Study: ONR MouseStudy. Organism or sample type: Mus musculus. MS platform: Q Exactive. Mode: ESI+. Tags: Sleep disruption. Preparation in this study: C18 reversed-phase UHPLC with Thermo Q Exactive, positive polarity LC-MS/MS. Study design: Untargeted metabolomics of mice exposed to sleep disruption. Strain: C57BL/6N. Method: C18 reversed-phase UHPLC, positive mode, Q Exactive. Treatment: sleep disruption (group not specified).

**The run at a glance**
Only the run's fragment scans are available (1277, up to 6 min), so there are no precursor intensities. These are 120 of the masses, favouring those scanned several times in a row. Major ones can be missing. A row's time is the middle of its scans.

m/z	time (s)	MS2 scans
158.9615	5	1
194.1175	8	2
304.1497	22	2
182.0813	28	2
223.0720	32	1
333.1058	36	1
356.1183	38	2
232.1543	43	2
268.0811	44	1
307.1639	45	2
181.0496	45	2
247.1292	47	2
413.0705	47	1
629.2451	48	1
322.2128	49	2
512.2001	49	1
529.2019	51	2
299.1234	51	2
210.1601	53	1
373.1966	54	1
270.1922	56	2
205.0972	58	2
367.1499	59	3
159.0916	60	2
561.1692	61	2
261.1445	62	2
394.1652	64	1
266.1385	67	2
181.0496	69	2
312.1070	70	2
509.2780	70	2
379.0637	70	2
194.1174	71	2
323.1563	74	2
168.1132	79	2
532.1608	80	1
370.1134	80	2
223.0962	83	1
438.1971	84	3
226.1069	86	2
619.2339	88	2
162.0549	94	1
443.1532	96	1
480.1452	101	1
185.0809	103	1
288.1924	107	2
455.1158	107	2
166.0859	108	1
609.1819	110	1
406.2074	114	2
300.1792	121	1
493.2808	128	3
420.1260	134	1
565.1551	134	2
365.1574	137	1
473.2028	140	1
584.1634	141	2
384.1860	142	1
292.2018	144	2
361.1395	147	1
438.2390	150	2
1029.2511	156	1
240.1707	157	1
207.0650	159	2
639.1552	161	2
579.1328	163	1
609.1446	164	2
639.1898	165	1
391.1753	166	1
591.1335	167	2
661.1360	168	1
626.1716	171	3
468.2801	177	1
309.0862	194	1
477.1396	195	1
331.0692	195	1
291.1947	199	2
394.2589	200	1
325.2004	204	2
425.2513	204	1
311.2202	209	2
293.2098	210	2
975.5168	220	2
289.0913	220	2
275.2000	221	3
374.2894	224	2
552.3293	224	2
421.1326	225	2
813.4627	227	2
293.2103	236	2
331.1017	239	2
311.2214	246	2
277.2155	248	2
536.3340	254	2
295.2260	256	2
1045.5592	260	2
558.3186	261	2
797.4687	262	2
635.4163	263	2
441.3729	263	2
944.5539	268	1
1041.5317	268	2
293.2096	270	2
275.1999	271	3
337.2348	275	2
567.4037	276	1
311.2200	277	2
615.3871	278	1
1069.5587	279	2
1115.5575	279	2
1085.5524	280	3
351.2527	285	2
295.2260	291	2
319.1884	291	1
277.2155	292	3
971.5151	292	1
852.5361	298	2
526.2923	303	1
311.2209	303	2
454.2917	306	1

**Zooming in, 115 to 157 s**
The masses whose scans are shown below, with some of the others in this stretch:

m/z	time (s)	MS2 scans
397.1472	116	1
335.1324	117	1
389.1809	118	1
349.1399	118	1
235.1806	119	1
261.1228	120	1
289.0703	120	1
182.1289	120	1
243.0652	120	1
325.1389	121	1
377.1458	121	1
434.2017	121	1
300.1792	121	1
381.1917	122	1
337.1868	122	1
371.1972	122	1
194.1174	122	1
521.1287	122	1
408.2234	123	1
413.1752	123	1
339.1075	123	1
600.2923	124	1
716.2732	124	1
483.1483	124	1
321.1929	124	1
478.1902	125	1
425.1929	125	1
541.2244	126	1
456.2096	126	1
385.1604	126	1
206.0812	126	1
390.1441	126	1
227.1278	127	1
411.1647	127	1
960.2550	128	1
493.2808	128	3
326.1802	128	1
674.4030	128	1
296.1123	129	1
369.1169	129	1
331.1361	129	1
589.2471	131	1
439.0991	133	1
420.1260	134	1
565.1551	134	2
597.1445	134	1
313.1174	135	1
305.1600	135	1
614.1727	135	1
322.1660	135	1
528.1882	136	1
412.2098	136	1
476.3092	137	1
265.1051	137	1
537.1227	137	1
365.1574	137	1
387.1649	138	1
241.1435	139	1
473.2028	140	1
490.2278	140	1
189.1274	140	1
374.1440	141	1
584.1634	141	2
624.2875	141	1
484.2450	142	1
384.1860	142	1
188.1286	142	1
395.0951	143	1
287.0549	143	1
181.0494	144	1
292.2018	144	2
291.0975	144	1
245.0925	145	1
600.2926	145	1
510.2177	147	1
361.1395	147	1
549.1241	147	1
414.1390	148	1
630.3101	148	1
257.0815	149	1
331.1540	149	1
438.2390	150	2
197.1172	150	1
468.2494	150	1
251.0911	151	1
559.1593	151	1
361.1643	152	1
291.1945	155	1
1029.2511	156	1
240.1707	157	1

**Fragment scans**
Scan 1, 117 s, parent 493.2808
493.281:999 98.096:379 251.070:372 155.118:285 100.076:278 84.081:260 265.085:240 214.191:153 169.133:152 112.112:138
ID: Likely formula C28H36N4O4 ([M+H]+, ion C28H37N4O4+). (p = 0.97).
Peak formulas, by exact mass: 84.081 = C5H10N+; 98.096 = C6H12N+; 100.076 = C5H10NO+; 112.112 = C7H14N+; 155.118 = C8H15N2O+; 169.133 = C9H17N2O+; 214.191 = C11H24N3O+; 251.070 = C16H11O3+; 265.085 = C17H13O3+; 493.281 = C28H37N4O4+ precursor
Structure candidates for C28H36N4O4 [M+H]+, most likely first: O=C1C2c3cc(ccc3OC2c2ccc(O)cc2)C2CC(O)=NCCCN1CCCCNCCCN2 0.28; O=C1CC2NCCCNCCCCN(CCCN1)C(=O)C=Cc1ccc(O)c(c1)Oc1ccc2cc1 0.17; O=C1CC2NCCCCNCCCN(CCCN1)C(=O)C1c3cc2ccc3OC1c1ccc(O)cc1 0.05; O=C1CC2NCCCNCCCCN(CCCN1)C(=O)C1c3c(cccc32)OC1c1ccc(O)cc1 0.04; something else 0.46

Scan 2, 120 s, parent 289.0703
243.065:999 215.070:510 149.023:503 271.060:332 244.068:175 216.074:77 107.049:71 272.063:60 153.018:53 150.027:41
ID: Tentatively Dihydrokaempferol, O=C1c2c(O)cc(O)cc2OC(c2ccc(O)cc2)C1O (C15H12O6, [M+H]+). (p = 0.59). Likely class: Flavonoids.
Peak formulas, by exact mass: 107.049 = C7H7O+; 149.023 = C8H5O3+; 153.018 = C7H5O4+; 215.070 = C13H11O3+ (loss of C2H2O3); 243.065 = C14H11O4+ (loss of CH2O2); 271.060 = C15H11O5+ (loss of H2O)
Structure candidates for C15H12O6 [M+H]+, most likely first: Dihydrokaempferol, O=C1c2c(O)cc(O)cc2OC(c2ccc(O)cc2)C1O 0.59; something else 0.41

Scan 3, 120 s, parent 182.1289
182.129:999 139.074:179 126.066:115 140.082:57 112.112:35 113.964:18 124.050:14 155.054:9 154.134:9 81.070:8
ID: Likely formula C9H15N3O ([M+H]+, ion C9H16N3O+). (p = 0.88).
Peak formulas, by exact mass: 81.070 = C6H9+; 112.112 = C7H14N+ (loss of C2H2N2O); 124.050 = C5H6N3O+ (loss of C4H10); 126.066 = C5H8N3O+ (loss of C4H8); 139.074 = C6H9N3O+•; 140.082 = C6H10N3O+ (loss of C3H6); 154.134 = C8H16N3+ (loss of CO); 182.129 = C9H16N3O+ precursor

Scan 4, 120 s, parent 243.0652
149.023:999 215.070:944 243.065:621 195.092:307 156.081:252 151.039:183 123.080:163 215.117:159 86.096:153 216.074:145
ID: Neutral losses: CO to 215.070. Fragments with one fitting formula: 86.096 C5H12N+.

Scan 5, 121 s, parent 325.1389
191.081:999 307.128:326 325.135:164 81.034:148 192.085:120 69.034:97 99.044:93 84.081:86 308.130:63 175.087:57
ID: [M+H]+ of C15H20N2O6, probably Quinoxalinedione + 2Methyl +, Cc1cc2[nH]c(=O)c(=O)n(CC(O)C(O)C(O)CO)c2cc1C. (p = 0.82). Likely class: Diazanaphthalenes.
Peak formulas, by exact mass: 69.034 = C4H5O+; 81.034 = C5H5O+; 84.081 = C5H10N+; 99.044 = C5H7O2+; 175.087 = C10H11N2O+; 191.081 = C10H11N2O2+ from *n1c(=O)c(=O)[nH]c2cc(C)c(C)cc21; 307.128 = C15H19N2O5+ (loss of H2O)
Structure candidates for C15H20N2O6 [M+H]+, most likely first: Quinoxalinedione + 2Methyl +, Cc1cc2[nH]c(=O)c(=O)n(CC(O)C(O)C(O)CO)c2cc1C 0.82; something else 0.18

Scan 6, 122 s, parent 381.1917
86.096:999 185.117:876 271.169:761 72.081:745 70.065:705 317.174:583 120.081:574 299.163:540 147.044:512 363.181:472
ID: Neutral losses: H2O to 363.181, CH2O2 + H2O to 317.174. Ranked ion formulas (unconfirmed): C21H25N4O3+, score 0.65; C19H30N2O4P+, score 0.09. The first would be C21H24N4O3 as [M+H]+. Under C21H25N4O3+: fragments: 363.181 C21H23N4O2+, 271.169 C18H23O2+, 185.117 C10H17O3+, 147.044 C9H7O2+, 120.081 C8H10N+, 86.096 C5H12N+, 72.081 C4H10N+, 70.065 C4H8N+.

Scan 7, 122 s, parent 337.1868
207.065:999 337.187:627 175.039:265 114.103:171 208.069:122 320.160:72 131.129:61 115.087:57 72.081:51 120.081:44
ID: Likely Sinapoylagmatine, COc1cc(C=CC(=O)NCCCCN=C(N)N)cc(OC)c1O or a close isomer (C16H24N4O4, [M+H]+). (p = 0.90). Likely class: Cinnamic acids and derivatives.
Peak formulas, by exact mass: 72.081 = C4H10N+; 114.103 = C5H12N3+; 115.087 = C5H11N2O+; 120.081 = C8H10N+; 131.129 = C5H15N4+; 175.039 = C10H7O3+; 207.065 = C11H11O4+; 320.160 = C16H22N3O4+ (loss of NH3); 337.187 = C16H25N4O4+ precursor
Structure candidates for C16H24N4O4 [M+H]+, most likely first: Sinapoylagmatine, COc1cc(C=CC(=O)NCCCCN=C(N)N)cc(OC)c1O 0.33; something else 0.67

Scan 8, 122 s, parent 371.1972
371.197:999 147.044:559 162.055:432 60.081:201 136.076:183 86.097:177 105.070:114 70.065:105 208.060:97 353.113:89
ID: Fragments with one fitting formula: 105.070 C8H9+, 86.097 C5H12N+, 70.065 C4H8N+, 60.081 C3H10N+. Ranked ion formulas (unconfirmed): C21H27N2O4+, score 0.16.

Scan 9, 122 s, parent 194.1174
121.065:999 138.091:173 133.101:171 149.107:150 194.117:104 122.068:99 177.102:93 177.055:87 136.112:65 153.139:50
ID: Likely formula C11H15NO2 ([M+H]+, ion C11H16NO2+). (p = 0.93).
Peak formulas, by exact mass: 121.065 = C8H9O+ (loss of C3H7NO); 133.101 = C10H13+ (loss of CH3NO2); 136.112 = C9H14N+ (loss of C2H2O2); 138.091 = C8H12NO+ (loss of C3H4O); 194.117 = C11H16NO2+ precursor
Structure candidates for C11H15NO2 [M+H]+, most likely first: N-[2-(4-hydroxyphenyl)ethyl]propanamide, CCC(=O)NCCc1ccc(O)cc1 0.22; something else 0.78

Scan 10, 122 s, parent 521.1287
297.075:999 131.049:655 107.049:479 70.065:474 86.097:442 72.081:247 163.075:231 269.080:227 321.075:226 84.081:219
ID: Fragments with one fitting formula: 86.097 C5H12N+, 84.081 C5H10N+, 72.081 C4H10N+, 70.065 C4H8N+.

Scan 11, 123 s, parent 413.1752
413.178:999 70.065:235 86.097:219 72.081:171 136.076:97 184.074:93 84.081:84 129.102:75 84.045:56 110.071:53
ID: Fragments with one fitting formula: 86.097 C5H12N+, 84.081 C5H10N+, 84.045 C4H6NO+, 72.081 C4H10N+, 70.065 C4H8N+. Ranked ion formulas (unconfirmed): C15H29N2O11+, score 0.09.

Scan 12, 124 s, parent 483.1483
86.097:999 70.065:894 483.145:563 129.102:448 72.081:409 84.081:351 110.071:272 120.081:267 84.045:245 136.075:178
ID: Fragments with one fitting formula: 120.081 C8H10N+, 86.097 C5H12N+, 84.081 C5H10N+, 84.045 C4H6NO+, 72.081 C4H10N+, 70.065 C4H8N+.

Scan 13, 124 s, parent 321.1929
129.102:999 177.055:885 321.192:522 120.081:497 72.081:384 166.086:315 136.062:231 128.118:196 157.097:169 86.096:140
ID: Ion formula probably C16H25N4O3+. A better scan would help confirm this. (p = 0.77).
Peak formulas, by exact mass: 72.081 = C4H10N+; 86.096 = C5H12N+; 120.081 = C8H10N+; 128.118 = C6H14N3+; 129.102 = C6H13N2O+; 157.097 = C7H13N2O2+; 166.086 = C9H12NO2+; 177.055 = C10H9O3+; 321.192 = C16H25N4O3+ precursor

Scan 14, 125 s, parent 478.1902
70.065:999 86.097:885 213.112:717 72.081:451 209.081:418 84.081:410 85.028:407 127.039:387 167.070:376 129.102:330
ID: Ion formula probably C20H32NO12+. A better scan would help confirm this. (p = 0.77).
Peak formulas, by exact mass: 85.028 = C4H5O2+; 127.039 = C6H7O3+; 167.070 = C9H11O3+; 209.081 = C11H13O4+; 213.112 = C11H17O4+

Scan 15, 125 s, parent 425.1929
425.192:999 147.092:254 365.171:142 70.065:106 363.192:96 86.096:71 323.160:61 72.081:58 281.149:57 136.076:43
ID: Ion formula probably C20H29N2O8+. (p = 0.70).
Peak formulas, by exact mass: 70.065 = C4H8N+; 72.081 = C4H10N+; 86.096 = C5H12N+; 136.076 = C8H10NO+; 147.092 = C9H11N2+; 281.149 = C14H21N2O4+; 323.160 = C16H23N2O5+; 363.192 = C19H27N2O5+ (loss of CH2O3); 365.171 = C18H25N2O6+ (loss of C2H4O2); 425.192 = C20H29N2O8+ precursor

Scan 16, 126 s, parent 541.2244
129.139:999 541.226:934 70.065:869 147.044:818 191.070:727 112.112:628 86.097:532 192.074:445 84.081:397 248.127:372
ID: Fragments with one fitting formula: 129.139 C7H17N2+, 112.112 C7H14N+, 86.097 C5H12N+, 84.081 C5H10N+, 70.065 C4H8N+.

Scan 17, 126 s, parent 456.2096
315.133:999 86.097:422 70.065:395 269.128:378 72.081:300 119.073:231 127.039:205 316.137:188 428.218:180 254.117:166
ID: Tentatively Renieramide, CC(C)CC1NC(=O)C(N)Cc2ccc(O)c(c2)Oc2ccc(cc2)CC(C(=O)O)NC1=O or a related isomer (C24H29N3O6, [M+H]+). (p = 0.51). Likely class: Carboxylic acids and derivatives.
Peak formulas, by exact mass: 70.065 = C4H8N+; 72.081 = C4H10N+; 86.097 = C5H12N+; 119.073 = C8H9N+•; 127.039 = C6H7O3+; 254.117 = C16H16NO2+; 269.128 = C16H17N2O2+; 315.133 = C17H19N2O4+; 428.218 = C23H30N3O5+ (loss of CO)
Structure candidates for C24H29N3O6 [M+H]+, most likely first: Renieramide, CC(C)CC1NC(=O)C(N)Cc2ccc(O)c(c2)Oc2ccc(cc2)CC(C(=O)O)NC1=O 0.41; CCC(C)C1NC(=O)C(N)Cc2ccc(O)c(c2)Oc2ccc(cc2)CC(C(=O)O)NC1=O (in silico) 0.03; something else 0.56

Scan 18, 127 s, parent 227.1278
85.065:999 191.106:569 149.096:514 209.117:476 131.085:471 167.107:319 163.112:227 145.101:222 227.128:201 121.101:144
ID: Level 3: C12H18O4 | [M+H]+ | 12-hydroxyjasmonic acid or isomer | O=C(O)CC1CCC(=O)C1CC=CCCO. Compound class: Lipids and lipid-like molecules > Fatty Acyls.
Peak formulas, by exact mass: 85.065 = C5H9O+; 131.085 = C10H11+; 145.101 = C11H13+; 149.096 = C10H13O+ (loss of C2H6O3); 163.112 = C11H15O+ (loss of CH2O2 + H2O); 167.107 = C10H15O2+ (loss of C2H4O2); 191.106 = C12H15O2+ (loss of 2 H2O); 209.117 = C12H17O3+ (loss of H2O); 227.128 = C12H19O4+ precursor

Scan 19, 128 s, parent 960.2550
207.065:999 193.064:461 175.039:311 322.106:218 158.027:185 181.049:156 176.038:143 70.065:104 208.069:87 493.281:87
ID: Fragments with one fitting formula: 70.065 C4H8N+.

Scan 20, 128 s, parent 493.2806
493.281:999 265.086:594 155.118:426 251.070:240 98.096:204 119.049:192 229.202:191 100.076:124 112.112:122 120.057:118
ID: Tentatively O=C1C2c3cc(ccc3OC2c2ccc(O)cc2)C2CC(O)=NCCCN1CCCCNCCCN2 or a related isomer (C28H36N4O4, [M+H]+). (p = 0.52). Likely class: 2-arylbenzofuran flavonoids.
Peak formulas, by exact mass: 98.096 = C6H12N+; 100.076 = C5H10NO+; 112.112 = C7H14N+; 119.049 = C8H7O+; 120.057 = C8H8O+•; 155.118 = C8H15N2O+; 229.202 = C11H25N4O+; 251.070 = C16H11O3+; 265.086 = C17H13O3+; 493.281 = C28H37N4O4+ precursor
Structure candidates for C28H36N4O4 [M+H]+, most likely first: O=C1C2c3cc(ccc3OC2c2ccc(O)cc2)C2CC(O)=NCCCN1CCCCNCCCN2 0.35; O=C1CC2NCCCNCCCCN(CCCN1)C(=O)C=Cc1ccc(O)c(c1)Oc1ccc2cc1 0.12; O=C1CC2NCCCNCCCCN(CCCN1)C(=O)C1c3c(cccc32)OC1c1ccc(O)cc1 0.11; O=C1CC2NCCCCNCCCN(CCCN1)C(=O)C1c3cc2ccc3OC1c1ccc(O)cc1 0.06; something else 0.36

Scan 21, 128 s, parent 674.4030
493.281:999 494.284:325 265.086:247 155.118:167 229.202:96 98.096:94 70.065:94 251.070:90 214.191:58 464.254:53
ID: Fragments with one fitting formula: 98.096 C6H12N+, 70.065 C4H8N+.

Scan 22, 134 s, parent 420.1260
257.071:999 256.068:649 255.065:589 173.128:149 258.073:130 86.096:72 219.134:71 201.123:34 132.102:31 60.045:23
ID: Fragments with one fitting formula: 86.096 C5H12N+. Ranked ion formulas (unconfirmed): C16H26N3O6S2+, score 0.12.

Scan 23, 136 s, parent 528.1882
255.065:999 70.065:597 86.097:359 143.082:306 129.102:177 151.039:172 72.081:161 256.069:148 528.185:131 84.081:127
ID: Fragments with one fitting formula: 86.097 C5H12N+, 84.081 C5H10N+, 72.081 C4H10N+, 70.065 C4H8N+.

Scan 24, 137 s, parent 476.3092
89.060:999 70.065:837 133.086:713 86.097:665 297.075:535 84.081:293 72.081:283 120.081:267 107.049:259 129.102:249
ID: Fragments with one fitting formula: 120.081 C8H10N+, 89.060 C4H9O2+, 86.097 C5H12N+, 84.081 C5H10N+, 72.081 C4H10N+, 70.065 C4H8N+.

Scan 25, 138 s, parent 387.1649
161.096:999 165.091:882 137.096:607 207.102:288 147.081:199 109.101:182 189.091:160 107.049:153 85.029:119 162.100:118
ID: Ion formula C18H27O9+; adduct and structure open. (p = 1.00).
Peak formulas, by exact mass: 85.029 = C4H5O2+; 107.049 = C7H7O+; 109.101 = C8H13+; 137.096 = C9H13O+; 147.081 = C10H11O+; 161.096 = C11H13O+; 165.091 = C10H13O2+; 189.091 = C12H13O2+; 207.102 = C12H15O3+

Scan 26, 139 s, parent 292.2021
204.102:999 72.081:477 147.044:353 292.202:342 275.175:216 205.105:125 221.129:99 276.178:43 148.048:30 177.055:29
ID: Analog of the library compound (NCCCCNCCCNC(=O)C=Cc1ccccc1); mass difference +15.9949, +O. (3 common, 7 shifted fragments) That gives C16H25N3O2 ([M+H]+). Suggests an extra oxygen (hydroxylated or oxidized form).
Peak formulas, by exact mass: 72.081 = C4H10N+; 147.044 = C9H7O2+; 204.102 = C12H14NO2+ (loss of C4H12N2); 221.129 = C12H17N2O2+ (loss of C4H9N); 275.175 = C16H23N2O2+ (loss of NH3); 292.202 = C16H26N3O2+ precursor

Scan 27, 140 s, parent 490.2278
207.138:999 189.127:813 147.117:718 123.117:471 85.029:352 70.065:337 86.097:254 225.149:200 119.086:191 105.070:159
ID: Ion formula C22H36NO11+; adduct and structure open. (p = 0.98).
Peak formulas, by exact mass: 85.029 = C4H5O2+; 105.070 = C8H9+; 119.086 = C9H11+; 123.117 = C9H15+; 147.117 = C11H15+; 189.127 = C13H17O+; 207.138 = C13H19O2+; 225.149 = C13H21O3+

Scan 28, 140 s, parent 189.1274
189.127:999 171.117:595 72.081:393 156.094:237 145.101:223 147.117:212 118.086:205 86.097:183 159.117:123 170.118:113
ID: Neutral losses: H2O to 171.117, CH2O to 159.117, C2H2O to 147.117. Fragments with one fitting formula: 171.117 C13H15+, 159.117 C12H15+, 147.117 C11H15+, 145.101 C11H13+.

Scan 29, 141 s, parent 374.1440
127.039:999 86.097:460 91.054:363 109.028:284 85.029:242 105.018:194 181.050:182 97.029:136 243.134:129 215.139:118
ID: Ion formula C16H24NO9+; adduct and structure open. (p = 0.99).
Peak formulas, by exact mass: 85.029 = C4H5O2+; 91.054 = C7H7+; 97.029 = C5H5O2+; 105.018 = C3H5O4+; 109.028 = C6H5O2+; 127.039 = C6H7O3+; 181.050 = C9H9O4+

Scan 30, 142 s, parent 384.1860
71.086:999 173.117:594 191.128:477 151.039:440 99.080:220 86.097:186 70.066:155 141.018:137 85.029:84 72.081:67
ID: Ranked ion formulas (unconfirmed): C15H30NO10+, score 0.59. Under C15H30NO10+: fragments: 191.128 C9H19O4+, 173.117 C9H17O3+, 151.039 C8H7O3+, 141.018 C6H5O4+, 99.080 C6H11O+, 85.029 C4H5O2+, 71.086 C5H11+.

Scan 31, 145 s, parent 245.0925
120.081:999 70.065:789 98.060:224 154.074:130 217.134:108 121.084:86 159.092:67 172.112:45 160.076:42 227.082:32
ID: Ion formula probably C13H13N2O3+. (p = 0.73).
Peak formulas, by exact mass: 70.065 = C4H8N+; 98.060 = C5H8NO+; 120.081 = C8H10N+; 154.074 = C7H10N2O2+•; 159.092 = C10H11N2+ (loss of C3H2O3); 160.076 = C10H10NO+ (loss of C3H3NO2)

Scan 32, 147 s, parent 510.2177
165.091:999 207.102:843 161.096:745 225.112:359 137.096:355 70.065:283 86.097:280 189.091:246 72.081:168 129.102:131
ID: Ion formula C21H36NO13+; adduct and structure open. (p = 0.97).
Peak formulas, by exact mass: 137.096 = C9H13O+; 161.096 = C11H13O+; 165.091 = C10H13O2+; 189.091 = C12H13O2+; 207.102 = C12H15O3+; 225.112 = C12H17O4+

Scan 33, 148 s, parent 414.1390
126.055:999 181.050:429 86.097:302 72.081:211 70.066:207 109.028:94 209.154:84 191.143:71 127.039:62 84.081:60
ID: Ion formula probably C18H24NO10+. (p = 0.70).
Peak formulas, by exact mass: 70.066 = C4H8N+; 72.081 = C4H10N+; 84.081 = C5H10N+; 86.097 = C5H12N+; 109.028 = C6H5O2+; 126.055 = C6H8NO2+; 127.039 = C6H7O3+; 181.050 = C9H9O4+; 191.143 = C13H19O+; 209.154 = C13H21O2+
Structure candidates for C18H23NO10 [M+H]+, most likely first: COC(=O)C1=CC2OC(C)=NC2C(C(OC(C)=O)C(COC(C)=O)OC(C)=O)O1 0.19; something else 0.81

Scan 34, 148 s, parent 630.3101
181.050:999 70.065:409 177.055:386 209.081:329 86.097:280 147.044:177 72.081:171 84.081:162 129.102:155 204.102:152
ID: Fragments with one fitting formula: 86.097 C5H12N+, 84.081 C5H10N+, 72.081 C4H10N+, 70.065 C4H8N+.

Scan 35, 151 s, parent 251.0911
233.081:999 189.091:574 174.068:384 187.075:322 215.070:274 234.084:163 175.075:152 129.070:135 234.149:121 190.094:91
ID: Likely formula C13H14O5 ([M+H]+, ion C13H15O5+). (p = 0.95).
Peak formulas, by exact mass: 129.070 = C10H9+; 174.068 = C11H10O2+•; 175.075 = C11H11O2+ (loss of C2H4O3); 187.075 = C12H11O2+ (loss of CH2O2 + H2O); 189.091 = C12H13O2+ (loss of CH2O3); 215.070 = C13H11O3+ (loss of 2 H2O); 233.081 = C13H13O4+ (loss of H2O)
Structure candidates for C13H14O5 [M+H]+, most likely first: Citrinin, CC1=C2C(=COC(C)C2C)C(=O)C(C(=O)O)=C1O 0.06; Clearanol H, C=C1OC(=O)c2c(O)cc(OC)c(CO)c2C1C 0.04; something else 0.90

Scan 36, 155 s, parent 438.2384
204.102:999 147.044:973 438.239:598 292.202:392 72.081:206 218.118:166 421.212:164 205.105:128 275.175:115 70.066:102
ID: Ion formula C25H32N3O4+; adduct and structure open. (p = 1.00).
Peak formulas, by exact mass: 70.066 = C4H8N+; 72.081 = C4H10N+; 147.044 = C9H7O2+; 204.102 = C12H14NO2+; 218.118 = C13H16NO2+; 275.175 = C16H23N2O2+; 292.202 = C16H26N3O2+; 421.212 = C25H29N2O4+ (loss of NH3); 438.239 = C25H32N3O4+ precursor

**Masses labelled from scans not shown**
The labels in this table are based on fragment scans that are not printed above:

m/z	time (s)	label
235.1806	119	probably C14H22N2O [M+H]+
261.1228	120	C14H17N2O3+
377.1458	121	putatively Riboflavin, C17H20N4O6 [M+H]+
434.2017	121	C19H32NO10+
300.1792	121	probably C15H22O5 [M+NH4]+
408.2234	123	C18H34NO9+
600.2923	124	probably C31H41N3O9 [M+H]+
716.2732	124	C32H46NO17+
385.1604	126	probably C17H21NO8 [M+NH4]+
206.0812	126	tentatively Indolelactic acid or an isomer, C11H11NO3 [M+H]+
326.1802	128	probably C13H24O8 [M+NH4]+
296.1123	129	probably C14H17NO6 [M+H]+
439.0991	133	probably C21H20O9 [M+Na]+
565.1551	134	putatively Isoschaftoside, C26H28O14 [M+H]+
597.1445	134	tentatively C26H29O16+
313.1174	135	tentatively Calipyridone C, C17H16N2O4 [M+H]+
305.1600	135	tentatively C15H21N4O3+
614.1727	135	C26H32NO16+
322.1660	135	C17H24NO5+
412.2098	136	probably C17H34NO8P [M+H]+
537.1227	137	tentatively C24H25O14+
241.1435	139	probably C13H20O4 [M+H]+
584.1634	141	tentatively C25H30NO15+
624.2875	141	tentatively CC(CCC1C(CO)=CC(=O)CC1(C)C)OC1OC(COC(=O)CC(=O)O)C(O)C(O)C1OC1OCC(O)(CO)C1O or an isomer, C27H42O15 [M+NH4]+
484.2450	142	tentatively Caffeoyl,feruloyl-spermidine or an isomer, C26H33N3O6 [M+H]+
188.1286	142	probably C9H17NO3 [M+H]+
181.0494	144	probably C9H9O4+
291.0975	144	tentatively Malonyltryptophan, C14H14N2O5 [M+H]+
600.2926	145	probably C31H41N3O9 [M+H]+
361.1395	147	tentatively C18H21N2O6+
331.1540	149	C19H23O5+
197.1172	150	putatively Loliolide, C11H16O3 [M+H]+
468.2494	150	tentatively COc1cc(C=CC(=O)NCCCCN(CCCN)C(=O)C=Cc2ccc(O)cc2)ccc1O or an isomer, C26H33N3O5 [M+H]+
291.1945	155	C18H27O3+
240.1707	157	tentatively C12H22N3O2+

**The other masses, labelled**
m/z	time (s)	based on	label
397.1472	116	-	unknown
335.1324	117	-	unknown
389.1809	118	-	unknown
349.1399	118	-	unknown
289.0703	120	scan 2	tentatively Dihydrokaempferol, C15H12O6 [M+H]+
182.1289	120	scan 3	probably C9H15N3O [M+H]+
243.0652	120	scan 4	unknown
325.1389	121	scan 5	likely Quinoxalinedione + 2Methyl +, C15H20N2O6 [M+H]+
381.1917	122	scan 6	unknown
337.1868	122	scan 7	likely Sinapoylagmatine or an isomer, C16H24N4O4 [M+H]+
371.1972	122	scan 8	unknown
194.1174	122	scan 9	probably C11H15NO2 [M+H]+
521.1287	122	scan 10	unknown
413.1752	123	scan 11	unknown
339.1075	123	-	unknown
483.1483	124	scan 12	unknown
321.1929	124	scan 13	tentatively C16H25N4O3+
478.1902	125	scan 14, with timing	tentatively C20H32NO12+, though it may just be [M+Na]+ of the molecule that gives 456.2096 (tentatively Renieramide or an isomer)
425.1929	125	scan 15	tentatively C20H29N2O8+
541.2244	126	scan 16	unknown
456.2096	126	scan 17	tentatively Renieramide or an isomer, C24H29N3O6 [M+H]+
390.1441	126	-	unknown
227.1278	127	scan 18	tentatively 12-hydroxyjasmonic acid or an isomer, C12H18O4 [M+H]+
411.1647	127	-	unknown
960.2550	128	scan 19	unknown
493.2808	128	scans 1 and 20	tentatively O=C1C2c3cc(ccc3OC2c2ccc(O)cc2)C2CC(O)=NCCCN1CCCCNCCCN2 or an isomer, C28H36N4O4 [M+H]+
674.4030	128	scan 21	unknown
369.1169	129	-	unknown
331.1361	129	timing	probably [M+Na]+ of the molecule that gives 326.1802 (C13H24O8)
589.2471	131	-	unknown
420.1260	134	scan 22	unknown
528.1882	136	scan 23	unknown
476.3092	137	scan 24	unknown
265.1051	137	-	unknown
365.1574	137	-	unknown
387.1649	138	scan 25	C18H27O9+
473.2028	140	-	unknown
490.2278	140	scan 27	C22H36NO11+
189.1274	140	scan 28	unknown
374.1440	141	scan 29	C16H24NO9+
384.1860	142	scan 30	unknown
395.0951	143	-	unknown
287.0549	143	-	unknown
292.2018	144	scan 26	probably C16H25N3O2 [M+H]+
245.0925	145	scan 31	tentatively C13H13N2O3+
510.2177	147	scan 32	C21H36NO13+
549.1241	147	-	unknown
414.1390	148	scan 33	tentatively C18H24NO10+
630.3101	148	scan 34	unknown
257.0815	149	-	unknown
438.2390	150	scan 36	C25H32N3O4+
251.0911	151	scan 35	probably C13H14O5 [M+H]+
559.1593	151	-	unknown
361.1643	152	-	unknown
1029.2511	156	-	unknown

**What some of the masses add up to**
- At 128 s, 2 masses probably come from one molecule, C13H24O8: 326.1802 [M+NH4]+ and 331.1361 [M+Na]+.